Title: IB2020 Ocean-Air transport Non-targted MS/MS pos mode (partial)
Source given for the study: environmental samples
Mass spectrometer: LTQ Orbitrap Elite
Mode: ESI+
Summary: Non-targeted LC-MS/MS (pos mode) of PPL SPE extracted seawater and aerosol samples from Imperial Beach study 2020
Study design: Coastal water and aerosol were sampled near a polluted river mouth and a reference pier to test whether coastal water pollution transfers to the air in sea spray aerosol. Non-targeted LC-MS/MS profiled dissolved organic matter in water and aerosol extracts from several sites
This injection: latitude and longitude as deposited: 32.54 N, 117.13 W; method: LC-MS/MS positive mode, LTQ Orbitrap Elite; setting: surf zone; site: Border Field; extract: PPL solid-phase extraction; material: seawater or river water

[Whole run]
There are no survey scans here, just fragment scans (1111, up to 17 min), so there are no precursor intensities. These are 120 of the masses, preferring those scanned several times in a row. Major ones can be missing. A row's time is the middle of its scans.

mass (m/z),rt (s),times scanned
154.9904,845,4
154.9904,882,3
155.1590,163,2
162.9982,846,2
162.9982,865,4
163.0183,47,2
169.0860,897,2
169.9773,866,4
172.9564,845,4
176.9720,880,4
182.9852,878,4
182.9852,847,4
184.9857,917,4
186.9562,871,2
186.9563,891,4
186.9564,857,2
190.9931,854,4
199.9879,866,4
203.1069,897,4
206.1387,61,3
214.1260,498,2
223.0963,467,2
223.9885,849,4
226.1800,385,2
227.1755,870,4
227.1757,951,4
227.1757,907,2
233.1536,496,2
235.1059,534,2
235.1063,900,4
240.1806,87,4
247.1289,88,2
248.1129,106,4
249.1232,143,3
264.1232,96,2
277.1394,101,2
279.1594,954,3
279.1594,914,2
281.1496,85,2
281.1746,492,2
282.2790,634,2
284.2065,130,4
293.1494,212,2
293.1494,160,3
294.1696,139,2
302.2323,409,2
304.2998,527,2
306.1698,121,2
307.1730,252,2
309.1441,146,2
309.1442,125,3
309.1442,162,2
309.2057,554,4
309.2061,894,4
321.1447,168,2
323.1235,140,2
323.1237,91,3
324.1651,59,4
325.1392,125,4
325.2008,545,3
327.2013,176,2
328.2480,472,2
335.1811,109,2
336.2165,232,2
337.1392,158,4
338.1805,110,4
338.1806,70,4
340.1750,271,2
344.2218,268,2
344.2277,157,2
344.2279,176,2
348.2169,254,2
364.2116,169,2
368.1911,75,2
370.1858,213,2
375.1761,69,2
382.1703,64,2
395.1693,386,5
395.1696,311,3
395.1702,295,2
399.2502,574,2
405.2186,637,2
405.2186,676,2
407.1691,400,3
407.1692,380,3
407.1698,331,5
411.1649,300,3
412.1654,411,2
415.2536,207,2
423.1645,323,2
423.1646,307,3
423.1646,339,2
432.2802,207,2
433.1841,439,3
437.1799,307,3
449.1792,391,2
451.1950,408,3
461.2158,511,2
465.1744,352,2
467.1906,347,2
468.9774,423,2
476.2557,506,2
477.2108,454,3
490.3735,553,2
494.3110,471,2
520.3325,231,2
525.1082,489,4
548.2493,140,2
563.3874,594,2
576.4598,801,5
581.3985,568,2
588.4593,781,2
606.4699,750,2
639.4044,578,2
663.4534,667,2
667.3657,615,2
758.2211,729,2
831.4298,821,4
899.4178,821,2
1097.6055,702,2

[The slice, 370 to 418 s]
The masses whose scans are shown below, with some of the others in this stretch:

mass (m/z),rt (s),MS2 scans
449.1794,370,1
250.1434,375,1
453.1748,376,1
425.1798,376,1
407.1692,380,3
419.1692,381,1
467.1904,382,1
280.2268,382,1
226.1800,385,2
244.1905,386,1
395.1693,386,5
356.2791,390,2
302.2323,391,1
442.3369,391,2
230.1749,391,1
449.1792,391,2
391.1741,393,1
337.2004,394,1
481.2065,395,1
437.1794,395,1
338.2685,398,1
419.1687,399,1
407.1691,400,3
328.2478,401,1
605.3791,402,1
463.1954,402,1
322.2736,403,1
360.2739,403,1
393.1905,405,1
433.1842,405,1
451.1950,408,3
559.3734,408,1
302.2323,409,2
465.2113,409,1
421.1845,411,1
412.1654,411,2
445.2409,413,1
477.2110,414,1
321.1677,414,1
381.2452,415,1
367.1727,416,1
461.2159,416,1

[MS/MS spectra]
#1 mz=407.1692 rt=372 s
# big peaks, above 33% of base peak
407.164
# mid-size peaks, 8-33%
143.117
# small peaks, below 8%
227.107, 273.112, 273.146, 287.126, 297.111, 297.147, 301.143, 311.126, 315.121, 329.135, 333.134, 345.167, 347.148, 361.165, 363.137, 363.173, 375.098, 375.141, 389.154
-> Losses from the precursor: CH4O to 375.141, C2H4O2 to 347.148. Fragments with one fitting formula: 143.117 C7H15N2O+.

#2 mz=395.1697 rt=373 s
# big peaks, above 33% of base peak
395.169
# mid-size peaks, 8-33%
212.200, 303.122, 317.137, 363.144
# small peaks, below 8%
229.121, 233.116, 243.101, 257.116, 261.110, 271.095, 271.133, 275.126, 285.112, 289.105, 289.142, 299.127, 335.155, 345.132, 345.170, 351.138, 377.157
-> C20H27O8+; most likely C20H26O8 as [M+H]+. No structure assigned. Confidence 0.92.
Peak assignments: 229.121: C15H17O2+; 233.116: C14H17O3+; 243.101: C15H15O3+; 257.116: C16H17O3+; 271.133: C17H19O3+; 275.126: C16H19O4+; 285.112: C17H17O4+; 289.142: C17H21O4+; 299.127: C18H19O4+; 303.122: C17H19O5+ (loss of C3H8O3); 317.137: C18H21O5+ (loss of C2H6O3); 345.132: C19H21O6+; 377.157: C20H25O7+ (loss of H2O); 395.169: C20H27O8+ precursor

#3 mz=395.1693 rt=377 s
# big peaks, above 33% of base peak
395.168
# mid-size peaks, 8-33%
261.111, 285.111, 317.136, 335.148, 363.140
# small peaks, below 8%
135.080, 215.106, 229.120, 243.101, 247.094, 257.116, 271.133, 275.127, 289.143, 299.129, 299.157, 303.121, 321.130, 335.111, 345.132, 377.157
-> C20H27O8+; most likely C20H26O8 as [M+H]+. No structure assigned. Confidence 0.94.
Peak assignments: 135.080: C9H11O+; 215.106: C14H15O2+; 243.101: C15H15O3+; 257.116: C16H17O3+; 261.111: C15H17O4+; 271.133: C17H19O3+; 275.127: C16H19O4+; 285.111: C17H17O4+; 289.143: C17H21O4+; 303.121: C17H19O5+ (loss of C3H8O3); 335.111: C17H19O7+ (loss of C3H8O); 335.148: C18H23O6+ (loss of C2H4O2); 345.132: C19H21O6+; 395.168: C20H27O8+ precursor

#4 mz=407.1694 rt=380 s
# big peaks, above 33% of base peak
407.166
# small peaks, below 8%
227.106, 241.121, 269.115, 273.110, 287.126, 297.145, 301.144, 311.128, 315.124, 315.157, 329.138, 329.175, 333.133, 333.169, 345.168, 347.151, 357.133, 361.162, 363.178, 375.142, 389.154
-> C21H27O8+; most likely C21H26O8 as [M+H]+. No structure assigned.

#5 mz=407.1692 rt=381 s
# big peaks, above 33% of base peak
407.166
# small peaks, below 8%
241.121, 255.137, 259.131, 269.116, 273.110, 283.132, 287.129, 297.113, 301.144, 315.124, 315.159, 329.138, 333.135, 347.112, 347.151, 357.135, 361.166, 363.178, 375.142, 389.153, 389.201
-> C21H27O8+; most likely C21H26O8 as [M+H]+. No structure assigned.

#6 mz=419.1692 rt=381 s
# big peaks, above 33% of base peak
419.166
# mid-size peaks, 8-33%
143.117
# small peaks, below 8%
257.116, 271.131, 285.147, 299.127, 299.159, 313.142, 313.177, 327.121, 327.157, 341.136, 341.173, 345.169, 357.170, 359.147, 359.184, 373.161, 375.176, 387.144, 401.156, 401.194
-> Losses from the precursor: C2H4O2 to 359.147, C2H2O3 to 345.169, C6H10O5 to 257.116. Fragments with one fitting formula: 143.117 C7H15N2O+.

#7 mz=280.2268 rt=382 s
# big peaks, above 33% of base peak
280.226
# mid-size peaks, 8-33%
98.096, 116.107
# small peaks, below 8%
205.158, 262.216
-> C17H30NO2+; most likely C17H29NO2 as [M+H]+. No structure assigned. Confidence 0.99. Likely class: Benzene and substituted derivatives.
Peak assignments: 98.096: C6H12N+; 116.107: C6H14NO+; 205.158: C14H21O+ (loss of C3H9NO); 262.216: C17H28NO+ (loss of H2O); 280.226: C17H30NO2+ precursor

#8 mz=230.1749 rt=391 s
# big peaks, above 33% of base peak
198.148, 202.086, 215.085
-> Composition C12H24NO3+; not identified further. This scan alone may not settle the call.

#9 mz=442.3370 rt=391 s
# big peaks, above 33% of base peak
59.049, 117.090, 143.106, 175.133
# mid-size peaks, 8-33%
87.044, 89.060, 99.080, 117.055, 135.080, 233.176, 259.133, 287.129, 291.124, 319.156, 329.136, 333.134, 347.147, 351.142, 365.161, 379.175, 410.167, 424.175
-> Likely PPG (7), CC(O)COC(C)COC(C)COC(C)COC(C)COC(C)COC(C)CO or a close isomer (C21H44O8, [M+NH4]+). Confidence 0.73.
Peak assignments: 59.049: C3H7O+; 87.044: C4H7O2+; 89.060: C4H9O2+; 99.080: C6H11O+; 117.055: C5H9O3+; 117.090: C6H13O2+; 135.080: C9H11O+; 143.106: C8H15O2+; 175.133: C9H19O3+; 233.176: C15H23NO+•
Ranked candidates for C21H44O8 [M+NH4]+: 0.43 PPG (7), CC(O)COC(C)COC(C)COC(C)COC(C)COC(C)COC(C)CO; 0.57 something else

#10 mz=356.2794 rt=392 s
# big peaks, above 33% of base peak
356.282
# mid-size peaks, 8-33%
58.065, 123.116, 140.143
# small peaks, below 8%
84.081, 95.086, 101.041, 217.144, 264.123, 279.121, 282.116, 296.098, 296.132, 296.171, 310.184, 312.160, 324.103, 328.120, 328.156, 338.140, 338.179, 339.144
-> Fragments with one fitting formula: 140.143 C9H18N+, 123.116 C9H15+, 95.086 C7H11+, 84.081 C5H10N+. Possible markers: 84.081 (lysine or pipecolate immonium).

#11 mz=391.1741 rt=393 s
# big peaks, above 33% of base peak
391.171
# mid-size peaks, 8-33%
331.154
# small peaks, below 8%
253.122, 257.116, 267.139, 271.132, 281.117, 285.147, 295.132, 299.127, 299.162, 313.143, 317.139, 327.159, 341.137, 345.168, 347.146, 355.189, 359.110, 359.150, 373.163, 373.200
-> Losses from the precursor: H2O to 373.163, CH2O2 to 345.168.

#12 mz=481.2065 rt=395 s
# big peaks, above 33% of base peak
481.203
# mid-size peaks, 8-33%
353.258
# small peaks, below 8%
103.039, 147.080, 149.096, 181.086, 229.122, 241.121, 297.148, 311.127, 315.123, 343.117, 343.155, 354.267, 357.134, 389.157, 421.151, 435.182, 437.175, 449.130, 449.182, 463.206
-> Tentative composition C24H33O10+. Another ion of the same compound would help confirm this.

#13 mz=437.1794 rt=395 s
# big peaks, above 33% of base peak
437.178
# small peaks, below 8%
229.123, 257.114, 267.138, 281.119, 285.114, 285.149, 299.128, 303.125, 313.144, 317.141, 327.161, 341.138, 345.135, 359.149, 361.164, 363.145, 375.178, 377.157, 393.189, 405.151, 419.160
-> Tentative composition C22H29O9+.

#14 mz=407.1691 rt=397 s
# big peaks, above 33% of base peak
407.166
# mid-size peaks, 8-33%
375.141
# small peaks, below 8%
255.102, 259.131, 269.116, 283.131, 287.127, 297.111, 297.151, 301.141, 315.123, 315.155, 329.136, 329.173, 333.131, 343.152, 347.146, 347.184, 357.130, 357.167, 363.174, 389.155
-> C21H27O8+; most likely C21H26O8 as [M+H]+. No structure assigned.

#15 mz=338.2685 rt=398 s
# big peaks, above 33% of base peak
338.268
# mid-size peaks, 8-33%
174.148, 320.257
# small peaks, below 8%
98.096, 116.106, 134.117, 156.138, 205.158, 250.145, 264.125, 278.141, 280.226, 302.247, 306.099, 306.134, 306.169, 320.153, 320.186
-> C20H36NO3+; most likely C20H35NO3 as [M+H]+. No structure assigned. Confidence 0.95.
Peak assignments: 98.096: C6H12N+; 116.106: C6H14NO+; 134.117: C6H16NO2+; 156.138: C9H18NO+; 174.148: C9H20NO2+; 205.158: C14H21O+; 280.226: C17H30NO2+ (loss of C3H6O); 302.247: C20H32NO+ (loss of 2 H2O); 320.257: C20H34NO2+ (loss of H2O); 338.268: C20H36NO3+ precursor

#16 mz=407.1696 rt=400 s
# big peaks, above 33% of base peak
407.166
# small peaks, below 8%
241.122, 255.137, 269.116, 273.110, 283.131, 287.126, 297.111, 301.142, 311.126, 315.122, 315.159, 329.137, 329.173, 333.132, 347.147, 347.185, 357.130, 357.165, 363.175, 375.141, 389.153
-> C21H27O8+; most likely C21H26O8 as [M+H]+. No structure assigned. Confidence 0.84.
Peak assignments: 241.122: C16H17O2+; 255.137: C17H19O2+; 269.116: C17H17O3+; 273.110: C16H17O4+; 283.131: C18H19O3+; 287.126: C17H19O4+; 297.111: C18H17O4+; 301.142: C18H21O4+; 311.126: C19H19O4+; 315.122: C18H19O5+ (loss of C3H8O3); 315.159: C19H23O4+ (loss of C2H4O4); 329.137: C19H21O5+ (loss of C2H6O3); 329.173: C20H25O4+ (loss of CH2O4); 333.132: C18H21O6+ (loss of C3H6O2); 347.147: C19H23O6+ (loss of C2H4O2); 407.166: C21H27O8+ precursor

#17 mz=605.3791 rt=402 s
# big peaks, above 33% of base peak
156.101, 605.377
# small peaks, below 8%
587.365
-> Tentative composition C33H53N2O8+. Confidence 0.56.
Peak assignments: 156.101: C8H14NO2+; 587.365: C33H51N2O7+ (loss of H2O); 605.377: C33H53N2O8+ precursor

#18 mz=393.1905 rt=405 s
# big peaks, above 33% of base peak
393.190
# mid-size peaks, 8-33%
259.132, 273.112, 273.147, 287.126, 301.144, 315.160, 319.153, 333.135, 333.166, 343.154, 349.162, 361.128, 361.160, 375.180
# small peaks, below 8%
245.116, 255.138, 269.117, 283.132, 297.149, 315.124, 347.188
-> C21H29O7+; most likely C21H28O7 as [M+H]+. No structure assigned.

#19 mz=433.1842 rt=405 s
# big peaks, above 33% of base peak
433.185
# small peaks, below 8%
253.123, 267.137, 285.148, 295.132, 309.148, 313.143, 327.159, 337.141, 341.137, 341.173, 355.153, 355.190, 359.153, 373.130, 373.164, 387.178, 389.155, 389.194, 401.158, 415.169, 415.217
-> C23H29O8+; most likely C23H28O8 as [M+H]+. No structure assigned. Confidence 0.72.
Peak assignments: 267.137: C18H19O2+; 285.148: C18H21O3+; 295.132: C19H19O3+; 309.148: C20H21O3+; 313.143: C19H21O4+; 327.159: C20H23O4+; 341.137: C20H21O5+ (loss of C3H8O3); 341.173: C21H25O4+ (loss of C2H4O4); 355.153: C21H23O5+ (loss of C2H6O3); 355.190: C22H27O4+ (loss of CH2O4); 373.164: C21H25O6+ (loss of C2H4O2); 387.178: C22H27O6+ (loss of CH2O2); 389.194: C22H29O6+ (loss of CO2); 401.158: C22H25O7+ (loss of CH4O); 433.185: C23H29O8+ precursor

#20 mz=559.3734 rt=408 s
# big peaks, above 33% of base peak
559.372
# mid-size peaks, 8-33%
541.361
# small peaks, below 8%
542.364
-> Tentative composition C32H51N2O6+. Confidence 0.57.
Peak assignments: 541.361: C32H49N2O5+ (loss of H2O); 559.372: C32H51N2O6+ precursor
Ranked candidates for C32H50N2O6 [M+H]+: 0.12 CC1CC(C)CC(C)C(O)C(C#N)=CC=CCC(C2CCCC2C(=O)N2CCOCC2)OC(=O)CC(O)C(C)C1; 0.04 CC1(C)CC(C(CC(=O)O)NC(=O)CON=C2C=C3CCC4C(CCC5(C)C4CCC5(C)O)C3(C)CC2)CCO1; 0.84 something else

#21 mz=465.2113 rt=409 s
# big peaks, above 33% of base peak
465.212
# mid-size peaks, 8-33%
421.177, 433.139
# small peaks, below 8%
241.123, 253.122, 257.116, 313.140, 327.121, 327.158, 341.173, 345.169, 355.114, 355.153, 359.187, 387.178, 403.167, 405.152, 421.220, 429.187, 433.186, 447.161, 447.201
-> Tentative composition C24H33O9+. Another ion of the same compound would help confirm this.

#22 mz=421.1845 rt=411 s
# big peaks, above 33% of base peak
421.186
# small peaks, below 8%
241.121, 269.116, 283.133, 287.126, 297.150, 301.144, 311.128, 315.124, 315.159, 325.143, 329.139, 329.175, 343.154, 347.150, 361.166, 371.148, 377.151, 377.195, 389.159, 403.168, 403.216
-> C22H29O8+; most likely C22H28O8 as [M+H]+. No structure assigned.

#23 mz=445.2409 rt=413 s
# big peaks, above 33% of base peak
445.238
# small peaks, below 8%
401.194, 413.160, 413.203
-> Composition C20H38NaO9+; not identified further. Another ion of the same compound would help confirm this.

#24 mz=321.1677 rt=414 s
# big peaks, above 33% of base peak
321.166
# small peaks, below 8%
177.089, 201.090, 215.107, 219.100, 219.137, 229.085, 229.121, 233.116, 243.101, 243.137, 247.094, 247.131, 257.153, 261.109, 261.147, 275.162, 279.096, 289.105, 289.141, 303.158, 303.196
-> Tentative composition C16H26NaO5+. This scan alone may not settle the call. Confidence 0.70.
Peak assignments: 177.089: C9H14NaO2+; 201.090: C13H13O2+; 219.100: C13H15O3+; 219.137: C14H19O2+; 229.121: C15H17O2+; 233.116: C14H17O3+; 243.137: C16H19O2+; 247.094: C12H16NaO4+ (loss of C4H10O); 247.131: C15H19O3+; 261.109: C13H18NaO4+ (loss of C3H8O); 261.147: C16H21O3+; 321.166: C16H26NaO5+ precursor

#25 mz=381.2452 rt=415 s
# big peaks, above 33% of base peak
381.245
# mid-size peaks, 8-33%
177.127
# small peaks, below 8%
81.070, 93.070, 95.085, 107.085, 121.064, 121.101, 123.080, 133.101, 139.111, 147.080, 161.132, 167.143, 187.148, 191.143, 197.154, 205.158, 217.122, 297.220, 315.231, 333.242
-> The ion is best explained as C22H37O3S+.
Peak assignments: 81.070: C6H9+; 93.070: C7H9+; 95.085: C7H11+; 107.085: C8H11+; 121.064: C8H9O+; 121.101: C9H13+; 123.080: C8H11O+; 133.101: C10H13+; 139.111: C9H15O+; 147.080: C10H11O+; 161.132: C12H17+; 167.143: C11H19O+; 177.127: C12H17O+; 187.148: C14H19+; 191.143: C13H19O+; 205.158: C14H21O+; 217.122: C14H17O2+; 297.220: C21H29O+; 315.231: C21H31O2+; 333.242: C21H33O3+ (loss of CH4S); 381.245: C22H37O3S+ precursor

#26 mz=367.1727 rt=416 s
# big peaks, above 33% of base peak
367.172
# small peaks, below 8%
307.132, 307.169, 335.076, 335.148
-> Tentative composition C17H28NaO7+. Another ion of the same compound would help confirm this.

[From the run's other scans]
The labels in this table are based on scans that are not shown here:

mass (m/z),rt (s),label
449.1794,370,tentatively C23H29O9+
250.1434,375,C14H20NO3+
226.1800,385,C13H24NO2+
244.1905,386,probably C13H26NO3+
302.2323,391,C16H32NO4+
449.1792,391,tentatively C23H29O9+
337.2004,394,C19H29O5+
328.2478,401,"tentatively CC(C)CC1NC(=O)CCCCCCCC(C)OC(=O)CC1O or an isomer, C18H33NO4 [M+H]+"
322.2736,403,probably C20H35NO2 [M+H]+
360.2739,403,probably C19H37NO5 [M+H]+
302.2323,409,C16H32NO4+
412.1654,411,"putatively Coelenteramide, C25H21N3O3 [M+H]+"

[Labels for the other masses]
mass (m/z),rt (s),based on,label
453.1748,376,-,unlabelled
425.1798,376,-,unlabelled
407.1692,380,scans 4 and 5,probably C21H26O8 [M+H]+
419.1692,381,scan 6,unlabelled
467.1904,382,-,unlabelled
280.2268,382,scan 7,probably C17H29NO2 [M+H]+
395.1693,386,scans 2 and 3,probably C20H26O8 [M+H]+
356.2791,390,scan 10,unlabelled
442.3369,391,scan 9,"likely PPG (7) or an isomer, C21H44O8 [M+NH4]+, usually a lab contaminant"
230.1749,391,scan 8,probably C12H24NO3+
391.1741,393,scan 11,unlabelled
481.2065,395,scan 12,tentatively C24H33O10+
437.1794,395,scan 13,tentatively C22H29O9+
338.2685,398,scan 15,probably C20H35NO3 [M+H]+
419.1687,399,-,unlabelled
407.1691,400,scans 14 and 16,probably C21H26O8 [M+H]+
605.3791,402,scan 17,tentatively C33H53N2O8+
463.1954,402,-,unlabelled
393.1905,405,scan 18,probably C21H28O7 [M+H]+
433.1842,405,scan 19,probably C23H28O8 [M+H]+
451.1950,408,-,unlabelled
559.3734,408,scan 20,tentatively C32H51N2O6+
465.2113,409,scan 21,tentatively C24H33O9+
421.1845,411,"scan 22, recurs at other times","probably C22H28O8 [M+H]+ (perhaps background, or a peak's tail)"
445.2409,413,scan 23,probably C20H38NaO9+
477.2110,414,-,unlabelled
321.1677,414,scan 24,tentatively C16H26NaO5+
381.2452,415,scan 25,C22H37O3S+
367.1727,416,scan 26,tentatively C17H28NaO7+
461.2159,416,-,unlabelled